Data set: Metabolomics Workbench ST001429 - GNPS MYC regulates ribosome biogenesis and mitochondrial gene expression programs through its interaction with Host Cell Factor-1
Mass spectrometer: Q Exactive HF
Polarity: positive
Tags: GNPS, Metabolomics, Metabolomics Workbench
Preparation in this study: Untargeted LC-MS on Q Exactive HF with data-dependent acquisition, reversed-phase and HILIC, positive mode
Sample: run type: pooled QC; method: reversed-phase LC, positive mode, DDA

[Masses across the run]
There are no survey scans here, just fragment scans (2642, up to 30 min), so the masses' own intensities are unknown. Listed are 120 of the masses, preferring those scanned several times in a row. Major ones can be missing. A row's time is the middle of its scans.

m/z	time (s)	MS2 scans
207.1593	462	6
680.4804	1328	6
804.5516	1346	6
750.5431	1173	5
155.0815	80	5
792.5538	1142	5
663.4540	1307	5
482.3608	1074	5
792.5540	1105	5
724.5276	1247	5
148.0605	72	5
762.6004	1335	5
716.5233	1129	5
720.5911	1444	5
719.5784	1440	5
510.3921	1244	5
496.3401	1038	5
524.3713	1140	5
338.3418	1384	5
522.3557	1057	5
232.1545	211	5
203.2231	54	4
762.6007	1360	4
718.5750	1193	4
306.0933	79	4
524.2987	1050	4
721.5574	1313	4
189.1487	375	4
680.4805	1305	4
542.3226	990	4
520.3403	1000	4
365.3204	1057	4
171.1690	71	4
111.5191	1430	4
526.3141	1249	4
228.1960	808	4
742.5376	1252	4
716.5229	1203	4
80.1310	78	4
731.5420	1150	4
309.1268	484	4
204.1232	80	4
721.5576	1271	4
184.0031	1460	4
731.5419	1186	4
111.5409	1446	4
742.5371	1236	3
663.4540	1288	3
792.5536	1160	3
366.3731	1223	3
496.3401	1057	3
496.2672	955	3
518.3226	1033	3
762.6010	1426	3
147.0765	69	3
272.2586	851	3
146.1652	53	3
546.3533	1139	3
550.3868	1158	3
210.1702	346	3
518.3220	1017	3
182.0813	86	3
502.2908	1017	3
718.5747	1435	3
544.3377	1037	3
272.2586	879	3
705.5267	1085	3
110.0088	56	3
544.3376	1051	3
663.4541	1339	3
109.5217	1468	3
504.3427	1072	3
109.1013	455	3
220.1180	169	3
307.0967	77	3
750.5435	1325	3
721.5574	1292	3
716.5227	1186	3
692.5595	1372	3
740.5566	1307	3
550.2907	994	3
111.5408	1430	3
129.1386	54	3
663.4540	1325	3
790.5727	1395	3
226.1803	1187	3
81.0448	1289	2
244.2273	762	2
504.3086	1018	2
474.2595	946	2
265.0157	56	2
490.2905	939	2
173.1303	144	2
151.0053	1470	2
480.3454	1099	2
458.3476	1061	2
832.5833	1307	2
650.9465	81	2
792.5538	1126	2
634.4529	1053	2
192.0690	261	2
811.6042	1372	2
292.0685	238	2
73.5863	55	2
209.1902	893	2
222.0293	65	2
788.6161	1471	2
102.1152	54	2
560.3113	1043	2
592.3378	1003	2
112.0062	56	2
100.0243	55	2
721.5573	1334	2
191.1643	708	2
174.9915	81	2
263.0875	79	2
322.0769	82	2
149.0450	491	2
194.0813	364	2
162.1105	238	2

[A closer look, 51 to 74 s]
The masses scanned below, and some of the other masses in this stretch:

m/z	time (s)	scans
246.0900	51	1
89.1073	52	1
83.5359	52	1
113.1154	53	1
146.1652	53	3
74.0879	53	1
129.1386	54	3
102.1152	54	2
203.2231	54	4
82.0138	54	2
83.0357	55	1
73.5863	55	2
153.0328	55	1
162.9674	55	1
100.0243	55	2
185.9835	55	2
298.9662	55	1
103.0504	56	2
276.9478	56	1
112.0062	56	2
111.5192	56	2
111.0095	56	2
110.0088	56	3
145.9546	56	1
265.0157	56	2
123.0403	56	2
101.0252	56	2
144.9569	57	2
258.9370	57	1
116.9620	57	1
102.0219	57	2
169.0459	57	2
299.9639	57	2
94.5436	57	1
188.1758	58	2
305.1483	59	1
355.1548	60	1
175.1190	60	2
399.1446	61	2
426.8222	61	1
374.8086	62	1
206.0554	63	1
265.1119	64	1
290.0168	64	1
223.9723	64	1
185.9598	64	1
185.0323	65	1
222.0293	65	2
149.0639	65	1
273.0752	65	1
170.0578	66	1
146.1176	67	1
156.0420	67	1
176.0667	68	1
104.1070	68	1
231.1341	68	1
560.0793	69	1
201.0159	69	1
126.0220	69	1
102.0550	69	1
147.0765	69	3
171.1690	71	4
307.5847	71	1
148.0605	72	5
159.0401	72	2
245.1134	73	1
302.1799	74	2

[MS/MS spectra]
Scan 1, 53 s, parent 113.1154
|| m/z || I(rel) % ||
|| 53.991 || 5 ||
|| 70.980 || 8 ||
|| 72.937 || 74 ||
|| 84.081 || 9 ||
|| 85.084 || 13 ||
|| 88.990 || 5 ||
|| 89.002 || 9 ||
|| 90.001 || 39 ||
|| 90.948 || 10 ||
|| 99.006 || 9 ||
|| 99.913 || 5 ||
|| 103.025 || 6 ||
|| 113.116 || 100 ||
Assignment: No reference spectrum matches. No formula scored well. Losses from the precursor: C2H4 to 85.084.

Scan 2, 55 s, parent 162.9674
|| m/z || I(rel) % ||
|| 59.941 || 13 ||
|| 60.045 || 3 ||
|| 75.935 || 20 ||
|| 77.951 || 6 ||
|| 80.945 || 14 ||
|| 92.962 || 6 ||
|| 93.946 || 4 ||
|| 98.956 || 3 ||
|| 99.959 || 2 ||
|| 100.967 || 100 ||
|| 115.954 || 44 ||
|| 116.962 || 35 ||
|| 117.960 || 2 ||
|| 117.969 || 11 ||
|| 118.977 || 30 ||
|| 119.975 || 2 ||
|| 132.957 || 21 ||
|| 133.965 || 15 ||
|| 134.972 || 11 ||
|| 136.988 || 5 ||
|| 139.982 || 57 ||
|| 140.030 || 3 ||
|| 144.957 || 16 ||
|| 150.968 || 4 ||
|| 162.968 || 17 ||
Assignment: Likely inorganic or metal-containing ion. (p = 0.80)

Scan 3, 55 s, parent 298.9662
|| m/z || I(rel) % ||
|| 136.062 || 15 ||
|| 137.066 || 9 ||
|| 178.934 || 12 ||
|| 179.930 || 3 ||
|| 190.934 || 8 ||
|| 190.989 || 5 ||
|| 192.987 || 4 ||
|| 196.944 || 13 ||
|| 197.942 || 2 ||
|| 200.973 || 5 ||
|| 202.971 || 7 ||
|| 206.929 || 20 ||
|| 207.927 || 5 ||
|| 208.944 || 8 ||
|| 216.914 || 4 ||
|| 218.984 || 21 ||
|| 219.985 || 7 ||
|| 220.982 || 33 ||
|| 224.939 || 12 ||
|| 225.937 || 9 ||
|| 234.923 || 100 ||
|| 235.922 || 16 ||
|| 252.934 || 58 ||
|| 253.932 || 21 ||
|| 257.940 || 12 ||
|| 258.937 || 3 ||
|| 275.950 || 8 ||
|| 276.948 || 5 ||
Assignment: Likely inorganic or metal-containing ion. (p = 0.80)

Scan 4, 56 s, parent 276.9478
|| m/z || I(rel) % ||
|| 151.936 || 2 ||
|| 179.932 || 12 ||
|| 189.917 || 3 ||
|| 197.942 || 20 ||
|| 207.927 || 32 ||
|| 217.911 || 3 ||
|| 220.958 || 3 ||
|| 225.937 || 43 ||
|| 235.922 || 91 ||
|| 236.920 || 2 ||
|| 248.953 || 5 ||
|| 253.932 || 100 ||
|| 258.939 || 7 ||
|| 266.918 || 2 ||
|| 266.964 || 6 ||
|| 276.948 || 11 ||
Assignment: Likely inorganic or metal-containing ion. (p = 0.80)

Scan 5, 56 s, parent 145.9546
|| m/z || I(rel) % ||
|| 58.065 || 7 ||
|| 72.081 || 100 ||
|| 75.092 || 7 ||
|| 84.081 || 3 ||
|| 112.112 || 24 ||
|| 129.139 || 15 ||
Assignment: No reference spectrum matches. No formula scored well.

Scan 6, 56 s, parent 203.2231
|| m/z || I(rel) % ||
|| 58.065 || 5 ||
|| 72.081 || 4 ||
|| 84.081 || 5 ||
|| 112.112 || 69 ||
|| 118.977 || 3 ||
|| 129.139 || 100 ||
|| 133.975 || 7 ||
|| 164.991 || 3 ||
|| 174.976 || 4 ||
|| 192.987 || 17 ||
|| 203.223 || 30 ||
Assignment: C10H27N4+; most likely C10H26N4 as [M+H]+. No structure assigned. This scan alone may not settle the call. (p = 0.82).
Chance of each structure for C10H26N4 [M+H]+: Spermine, NCCCNCCCCNCCCN (0.40); Thermospermine, NCCCCNCCCNCCCN (0.06); none of these (0.54)
Assigned peaks: 203.223 C10H27N4+ precursor; 129.139 C7H17N2+ (loss of C3H10N2); 84.081 C5H10N+; 58.065 C3H8N+

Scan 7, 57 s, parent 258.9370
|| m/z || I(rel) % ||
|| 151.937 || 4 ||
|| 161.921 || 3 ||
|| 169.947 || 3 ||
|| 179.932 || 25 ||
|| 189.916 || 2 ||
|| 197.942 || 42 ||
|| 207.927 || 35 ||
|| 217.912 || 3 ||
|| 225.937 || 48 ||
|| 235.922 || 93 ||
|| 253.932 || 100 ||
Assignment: Likely inorganic or metal-containing ion. (p = 0.80)

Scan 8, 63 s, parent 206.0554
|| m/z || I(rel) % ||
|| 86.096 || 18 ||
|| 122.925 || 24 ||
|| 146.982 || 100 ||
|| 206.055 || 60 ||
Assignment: [M+Na]+ of C5H14NO4P, probably Phosphocholine, C[N+](C)(C)CCOP(=O)([O-])O. (p = 0.87).
Chance of each structure for C5H14NO4P [M+Na]+: Phosphocholine, C[N+](C)(C)CCOP(=O)([O-])O (0.87); none of these (0.13)
Assigned peaks: 206.055 C5H14NNaO4P+ precursor; 146.982 C2H5NaO4P+ (loss of C3H9N); 86.096 C5H12N+

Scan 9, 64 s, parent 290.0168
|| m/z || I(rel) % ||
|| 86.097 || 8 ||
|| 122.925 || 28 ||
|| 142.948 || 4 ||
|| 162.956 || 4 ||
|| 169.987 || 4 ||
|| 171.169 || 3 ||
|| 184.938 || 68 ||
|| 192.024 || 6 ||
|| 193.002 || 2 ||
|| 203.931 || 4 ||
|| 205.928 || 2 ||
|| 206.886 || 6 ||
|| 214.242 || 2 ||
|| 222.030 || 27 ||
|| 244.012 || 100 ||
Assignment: Best ion formula, uncertain: C6H15KNNaO6P+. Another ion of the same compound would help confirm this. (p = 0.90).
Assigned peaks: 244.012 C5H13KNNaO4P+ (loss of CH2O2); 222.030 C5H14KNO4P+ (loss of CHNaO2); 184.938 C2H4KNaO4P+; 86.097 C5H12N+

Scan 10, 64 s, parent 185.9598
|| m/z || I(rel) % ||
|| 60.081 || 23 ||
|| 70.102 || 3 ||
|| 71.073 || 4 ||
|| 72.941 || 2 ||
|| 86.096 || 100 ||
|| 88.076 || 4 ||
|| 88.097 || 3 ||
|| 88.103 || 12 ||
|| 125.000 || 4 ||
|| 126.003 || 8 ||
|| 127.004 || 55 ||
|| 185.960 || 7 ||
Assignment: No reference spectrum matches. No formula scored well.

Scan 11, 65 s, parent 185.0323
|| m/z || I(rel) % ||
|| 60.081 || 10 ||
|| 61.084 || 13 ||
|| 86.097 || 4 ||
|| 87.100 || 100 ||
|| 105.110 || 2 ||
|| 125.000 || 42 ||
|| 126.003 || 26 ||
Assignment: Ion formula C5H10KN2O3+; adduct and structure open. Another ion of the same compound would help confirm this.

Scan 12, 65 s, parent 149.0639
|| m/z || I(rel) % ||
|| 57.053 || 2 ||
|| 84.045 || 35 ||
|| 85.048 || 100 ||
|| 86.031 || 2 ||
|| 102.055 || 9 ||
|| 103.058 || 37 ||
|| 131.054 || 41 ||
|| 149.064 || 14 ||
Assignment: Ion formula C5H10NO4+; adduct and structure open. The selected precursor is its M+1 isotope peak.

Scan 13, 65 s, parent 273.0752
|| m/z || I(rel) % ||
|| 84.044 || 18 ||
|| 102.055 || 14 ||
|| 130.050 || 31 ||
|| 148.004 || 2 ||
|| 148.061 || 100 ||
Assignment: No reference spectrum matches. No formula scored well. Low-mass fragments fit 148.061 C5H10NO4+, 130.050 C5H8NO3+, 102.055 C4H8NO2+, 84.044 C4H6NO+.

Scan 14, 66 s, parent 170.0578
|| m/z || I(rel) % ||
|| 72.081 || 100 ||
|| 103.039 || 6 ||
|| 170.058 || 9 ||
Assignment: C4H13NO4P+; most likely C4H12NO4P as [M+H]+. No structure assigned. (p = 0.75). Likely class: Organic phosphoric acids and derivatives.
Chance of each structure for C4H12NO4P [M+H]+: Demanyl phosphate, CN(C)CCOP(=O)(O)O (0.35); 2-(ethylamino)ethyl dihydrogen phosphate, CCNCCOP(=O)(O)O (0.24); none of these (0.41)
Assigned peaks: 170.058 C4H13NO4P+ precursor; 72.081 C4H10N+ (loss of H3PO4)

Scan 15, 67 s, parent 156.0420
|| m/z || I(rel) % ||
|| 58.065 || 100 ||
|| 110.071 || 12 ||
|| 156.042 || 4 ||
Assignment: C3H11NO4P+; most likely C3H10NO4P as [M+H]+. No structure assigned. (p = 0.79). Likely class: Organic phosphoric acids and derivatives.
Chance of each structure for C3H10NO4P [M+H]+: N-Methylethanolamine phosphate, CNCCOP(=O)(O)O (0.41); none of these (0.59)
Assigned peaks: 156.042 C3H11NO4P+ precursor; 58.065 C3H8N+ (loss of H3PO4)

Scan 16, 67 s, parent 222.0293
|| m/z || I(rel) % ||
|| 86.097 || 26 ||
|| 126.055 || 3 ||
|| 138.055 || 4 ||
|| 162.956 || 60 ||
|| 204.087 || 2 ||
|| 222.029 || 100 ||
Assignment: Appears at about the same time as scan 8, and the two masses fit one molecule, C5H14NO4P, as [M+Na]+ there and [M+K]+ here. C5H14NO4P, seen as [M+K]+; assigned to Phosphocholine, C[N+](C)(C)CCOP(=O)([O-])O. (p = 0.90).
Chance of each structure for C5H14NO4P [M+K]+: Phosphocholine, C[N+](C)(C)CCOP(=O)([O-])O (0.90); none of these (0.10)
Assigned peaks: 222.029 C5H14KNO4P+ precursor; 162.956 C2H5KO4P+ (loss of C3H9N); 86.097 C5H12N+

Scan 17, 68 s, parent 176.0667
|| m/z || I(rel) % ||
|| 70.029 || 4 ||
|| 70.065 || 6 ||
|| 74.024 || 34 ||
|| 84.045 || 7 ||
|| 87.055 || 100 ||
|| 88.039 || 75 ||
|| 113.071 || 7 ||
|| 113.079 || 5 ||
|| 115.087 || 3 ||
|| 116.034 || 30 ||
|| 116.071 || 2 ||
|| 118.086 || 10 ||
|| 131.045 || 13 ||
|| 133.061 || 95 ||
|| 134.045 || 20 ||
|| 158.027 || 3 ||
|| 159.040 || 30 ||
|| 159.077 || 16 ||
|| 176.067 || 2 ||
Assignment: C5H10N3O4+; most likely C5H9N3O4 as [M+H]+. No structure assigned. (p = 0.97).
Chance of each structure for C5H9N3O4 [M+H]+: 4-amino-2-(carbamoylamino)-4-oxobutanoic acid, NC(=O)CC(NC(N)=O)C(=O)O (0.43); 2-amino-4-(carbamoylamino)-4-oxobutanoic acid, NC(=O)NC(=O)CC(N)C(=O)O (0.27); none of these (0.30)
Assigned peaks: 176.067 C5H10N3O4+ precursor; 159.040 C5H7N2O4+ (loss of NH3); 134.045 C4H8NO4+ (loss of CH2N2); 133.061 C4H9N2O3+ (loss of HNCO); 131.045 C4H7N2O3+ (loss of CH3NO); 116.034 C4H6NO3+ (loss of CH4N2O); 88.039 C3H6NO2+ (loss of C2H4N2O2); 87.055 C3H7N2O+ (loss of C2H3NO3); 84.045 C4H6NO+ (loss of CH4N2O3); 74.024 C2H4NO2+; 70.065 C4H8N+; 70.029 C3H4NO+

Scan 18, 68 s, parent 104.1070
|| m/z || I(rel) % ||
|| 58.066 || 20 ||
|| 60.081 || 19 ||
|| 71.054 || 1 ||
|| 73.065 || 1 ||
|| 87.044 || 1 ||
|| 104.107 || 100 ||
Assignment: [M]+ of C5H14NO; best candidate, uncertain: Choline, C[N+](C)(C)CCO. (p = 0.61).
Chance of each structure for C5H14NO [M]+: Choline, C[N+](C)(C)CCO (0.61); none of these (0.39)
Assigned peaks: 104.107 C5H14NO+ precursor; 60.081 C3H10N+ (loss of C2H4O); 58.066 C3H8N+ (loss of C2H6O)

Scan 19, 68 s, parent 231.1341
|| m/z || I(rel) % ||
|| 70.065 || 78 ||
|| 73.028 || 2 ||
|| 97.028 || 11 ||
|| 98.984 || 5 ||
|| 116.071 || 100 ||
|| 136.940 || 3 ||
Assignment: Ion formula C10H19N2O4+; adduct and structure open. (p = 1.00).
Assigned peaks: 116.071 C5H10NO2+; 97.028 C5H5O2+; 70.065 C4H8N+

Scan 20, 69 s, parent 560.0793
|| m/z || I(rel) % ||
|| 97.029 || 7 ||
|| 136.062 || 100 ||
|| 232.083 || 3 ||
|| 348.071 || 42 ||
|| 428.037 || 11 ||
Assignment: Adenosine 5'-diphosphoribose, Nc1ncnc2c1ncn2C1OC(COP(=O)(O)OP(=O)(O)OCC(O)C(O)C(O)C=O)C(O)C1O or a close isomer (C15H23N5O14P2, [M+H]+). (p = 1.00).
Chance of each structure for C15H23N5O14P2 [M+H]+: Adenosine 5'-diphosphoribose, Nc1ncnc2c1ncn2C1OC(COP(=O)(O)OP(=O)(O)OCC2OC(O)C(O)C2O)C(O)C1O (0.13); none of these (0.87)
Assigned peaks: 428.037 C10H16N5O10P2+; 348.071 C10H15N5O7P+; 136.062 C5H6N5+; 97.029 C5H5O2+

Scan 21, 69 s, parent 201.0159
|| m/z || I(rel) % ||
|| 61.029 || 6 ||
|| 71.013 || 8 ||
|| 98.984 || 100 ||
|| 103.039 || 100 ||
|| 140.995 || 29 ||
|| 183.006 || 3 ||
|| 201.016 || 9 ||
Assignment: C4H10O7P+; most likely C4H9O7P as [M+H]+. No structure assigned. (p = 0.99).
Chance of each structure for C4H9O7P [M+H]+: COC(=O)C(O)COP(=O)(O)O (in silico) (0.20); Erythrose 4-phosphate, O=CC(O)C(O)COP(=O)(O)O (0.08); none of these (0.72)
Assigned peaks: 201.016 C4H10O7P+ precursor; 140.995 C2H6O5P+ (loss of C2H4O2); 103.039 C4H7O3+ (loss of H3PO4); 98.984 H4O4P+; 71.013 C3H3O2+; 61.029 C2H5O2+

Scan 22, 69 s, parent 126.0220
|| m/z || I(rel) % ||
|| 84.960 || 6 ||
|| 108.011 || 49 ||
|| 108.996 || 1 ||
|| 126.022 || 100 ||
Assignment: [M+H]+ of C2H7NO3S, probably Taurine, NCCS(=O)(=O)O. (p = 0.77).
Chance of each structure for C2H7NO3S [M+H]+: Taurine, NCCS(=O)(=O)O (0.77); none of these (0.23)
Assigned peaks: 126.022 C2H8NO3S+ precursor; 108.011 C2H6NO2S+ (loss of H2O)

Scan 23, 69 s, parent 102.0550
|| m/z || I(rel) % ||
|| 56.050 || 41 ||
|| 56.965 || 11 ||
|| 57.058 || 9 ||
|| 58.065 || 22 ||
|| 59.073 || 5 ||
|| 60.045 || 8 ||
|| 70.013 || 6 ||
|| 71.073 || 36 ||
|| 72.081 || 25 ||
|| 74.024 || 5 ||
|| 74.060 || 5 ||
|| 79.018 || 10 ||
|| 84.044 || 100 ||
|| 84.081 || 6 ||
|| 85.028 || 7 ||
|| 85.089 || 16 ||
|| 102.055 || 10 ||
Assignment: Ion formula C4H8NO2+; adduct and structure open. May be an in-source fragment. (p = 1.00).
Assigned peaks: 102.055 C4H8NO2+ precursor; 85.028 C4H5O2+ (loss of NH3); 84.044 C4H6NO+ (loss of H2O); 74.060 C3H8NO+ (loss of CO); 74.024 C2H4NO2+ (loss of C2H4); 60.045 C2H6NO+ (loss of C2H2O); 58.065 C3H8N+ (loss of CO2); 56.050 C3H6N+ (loss of CH2O2)

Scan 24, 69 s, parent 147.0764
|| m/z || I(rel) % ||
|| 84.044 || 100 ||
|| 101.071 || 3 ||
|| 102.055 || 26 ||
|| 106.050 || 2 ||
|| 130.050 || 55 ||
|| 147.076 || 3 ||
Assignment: Level 2: Glutamine | C5H10N2O3 | [M+H]+ | OC(=N)CCC(N)C(=O)O.
Assigned peaks: 147.076 C5H11N2O3+ precursor; 130.050 C5H8NO3+ (loss of NH3); 102.055 C4H8NO2+ (loss of CH3NO); 101.071 C4H9N2O+ (loss of CH2O2); 84.044 C4H6NO+ (loss of CH5NO2)

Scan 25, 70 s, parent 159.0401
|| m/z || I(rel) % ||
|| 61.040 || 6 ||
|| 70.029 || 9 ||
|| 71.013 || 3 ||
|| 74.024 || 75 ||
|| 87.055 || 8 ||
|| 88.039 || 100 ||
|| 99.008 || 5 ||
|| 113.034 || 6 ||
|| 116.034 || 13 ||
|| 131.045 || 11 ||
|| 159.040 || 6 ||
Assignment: Appears at about the same time as scan 17, and the two masses fit one molecule, C5H9N3O4, as [M+H]+ there and [M+H-NH3]+ here. From this scan alone: C5H6N2O4, seen as [M+H]+. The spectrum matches Dihydroorotic acid, O=C1CC(C(=O)O)NC(=O)N1 (MSI level 2).
Assigned peaks: 159.040 C5H7N2O4+ precursor; 131.045 C4H7N2O3+ (loss of CO); 116.034 C4H6NO3+ (loss of HNCO); 113.034 C4H5N2O2+ (loss of CH2O2); 99.008 C4H3O3+ (loss of CH4N2O); 88.039 C3H6NO2+ (loss of C2HNO2); 87.055 C3H7N2O+ (loss of C2O3); 74.024 C2H4NO2+ (loss of C3H3NO2); 71.013 C3H3O2+ (loss of C2H4N2O2); 70.029 C3H4NO+ (loss of C2H3NO3)

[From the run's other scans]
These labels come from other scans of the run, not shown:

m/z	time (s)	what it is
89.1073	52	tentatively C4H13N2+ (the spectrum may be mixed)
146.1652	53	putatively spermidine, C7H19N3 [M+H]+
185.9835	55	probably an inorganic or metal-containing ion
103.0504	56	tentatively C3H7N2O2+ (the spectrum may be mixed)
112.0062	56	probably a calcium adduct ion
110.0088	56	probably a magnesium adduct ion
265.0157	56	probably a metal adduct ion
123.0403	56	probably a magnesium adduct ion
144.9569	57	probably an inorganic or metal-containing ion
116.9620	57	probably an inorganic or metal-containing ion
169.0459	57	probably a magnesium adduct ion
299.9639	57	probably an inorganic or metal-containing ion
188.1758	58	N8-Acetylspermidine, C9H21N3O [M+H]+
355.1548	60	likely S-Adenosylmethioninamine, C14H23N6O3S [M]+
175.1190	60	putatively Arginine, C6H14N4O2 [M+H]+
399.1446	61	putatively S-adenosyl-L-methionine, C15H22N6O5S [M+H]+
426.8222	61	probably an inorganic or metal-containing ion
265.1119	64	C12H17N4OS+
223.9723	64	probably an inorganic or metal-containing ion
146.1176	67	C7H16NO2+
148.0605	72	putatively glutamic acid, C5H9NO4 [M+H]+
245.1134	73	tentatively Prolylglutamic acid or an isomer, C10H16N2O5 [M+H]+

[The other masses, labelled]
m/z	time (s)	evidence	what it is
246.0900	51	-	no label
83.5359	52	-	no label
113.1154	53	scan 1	no label
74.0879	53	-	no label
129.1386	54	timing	probably [M+H-NH3]+ of the molecule that gives 146.1652 (putatively spermidine)
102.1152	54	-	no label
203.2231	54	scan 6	probably C10H26N4 [M+H]+
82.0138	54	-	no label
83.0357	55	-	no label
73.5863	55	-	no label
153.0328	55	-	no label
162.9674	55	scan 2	probably an inorganic or metal-containing ion
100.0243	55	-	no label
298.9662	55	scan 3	probably an inorganic or metal-containing ion
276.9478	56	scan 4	probably an inorganic or metal-containing ion
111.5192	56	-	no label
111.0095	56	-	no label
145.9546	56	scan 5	no label
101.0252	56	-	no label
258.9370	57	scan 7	probably an inorganic or metal-containing ion
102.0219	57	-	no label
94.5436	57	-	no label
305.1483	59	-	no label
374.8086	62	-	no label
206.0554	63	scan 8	likely Phosphocholine, C5H14NO4P [M+Na]+
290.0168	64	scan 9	tentatively C6H15KNNaO6P+
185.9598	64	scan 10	no label
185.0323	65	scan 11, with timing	probably [M+K]+ of the molecule that gives 147.0765 (putatively Glutamine)
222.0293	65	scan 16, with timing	probably [M+K]+ of the molecule that gives 206.0554 (likely Phosphocholine)
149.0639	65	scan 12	perhaps an isotope peak of C5H10NO4+
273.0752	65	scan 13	no label
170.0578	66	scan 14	probably C4H12NO4P [M+H]+
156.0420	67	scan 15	probably C3H10NO4P [M+H]+
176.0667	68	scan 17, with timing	probably [M+NH4]+ of the molecule that gives 159.0401 (putatively Dihydroorotic acid)
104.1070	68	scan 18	tentatively Choline, C5H14NO [M]+
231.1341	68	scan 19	C10H19N2O4+
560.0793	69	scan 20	Adenosine 5'-diphosphoribose or an isomer, C15H23N5O14P2 [M+H]+
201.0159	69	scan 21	probably C4H9O7P [M+H]+
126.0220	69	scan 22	likely Taurine, C2H7NO3S [M+H]+
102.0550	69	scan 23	C4H8NO2+
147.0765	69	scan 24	putatively Glutamine, C5H10N2O3 [M+H]+
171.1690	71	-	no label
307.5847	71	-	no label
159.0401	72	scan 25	putatively Dihydroorotic acid, C5H6N2O4 [M+H]+
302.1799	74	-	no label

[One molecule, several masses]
- At 53 s, 2 masses probably come from one molecule, putatively spermidine (C7H19N3): 146.1652 [M+H]+ and 129.1386 [M+H-NH3]+.
- At 63 s, 2 masses probably come from one molecule, likely Phosphocholine (C5H14NO4P): 206.0554 [M+Na]+ and 222.0293 [M+K]+.
- At 69 s, 2 masses probably come from one molecule, putatively Glutamine (C5H10N2O3): 147.0765 [M+H]+ and 185.0323 [M+K]+.
- At 72 s, 2 masses probably come from one molecule, putatively Dihydroorotic acid (C5H6N2O4): 159.0401 [M+H]+ and 176.0667 [M+NH4]+.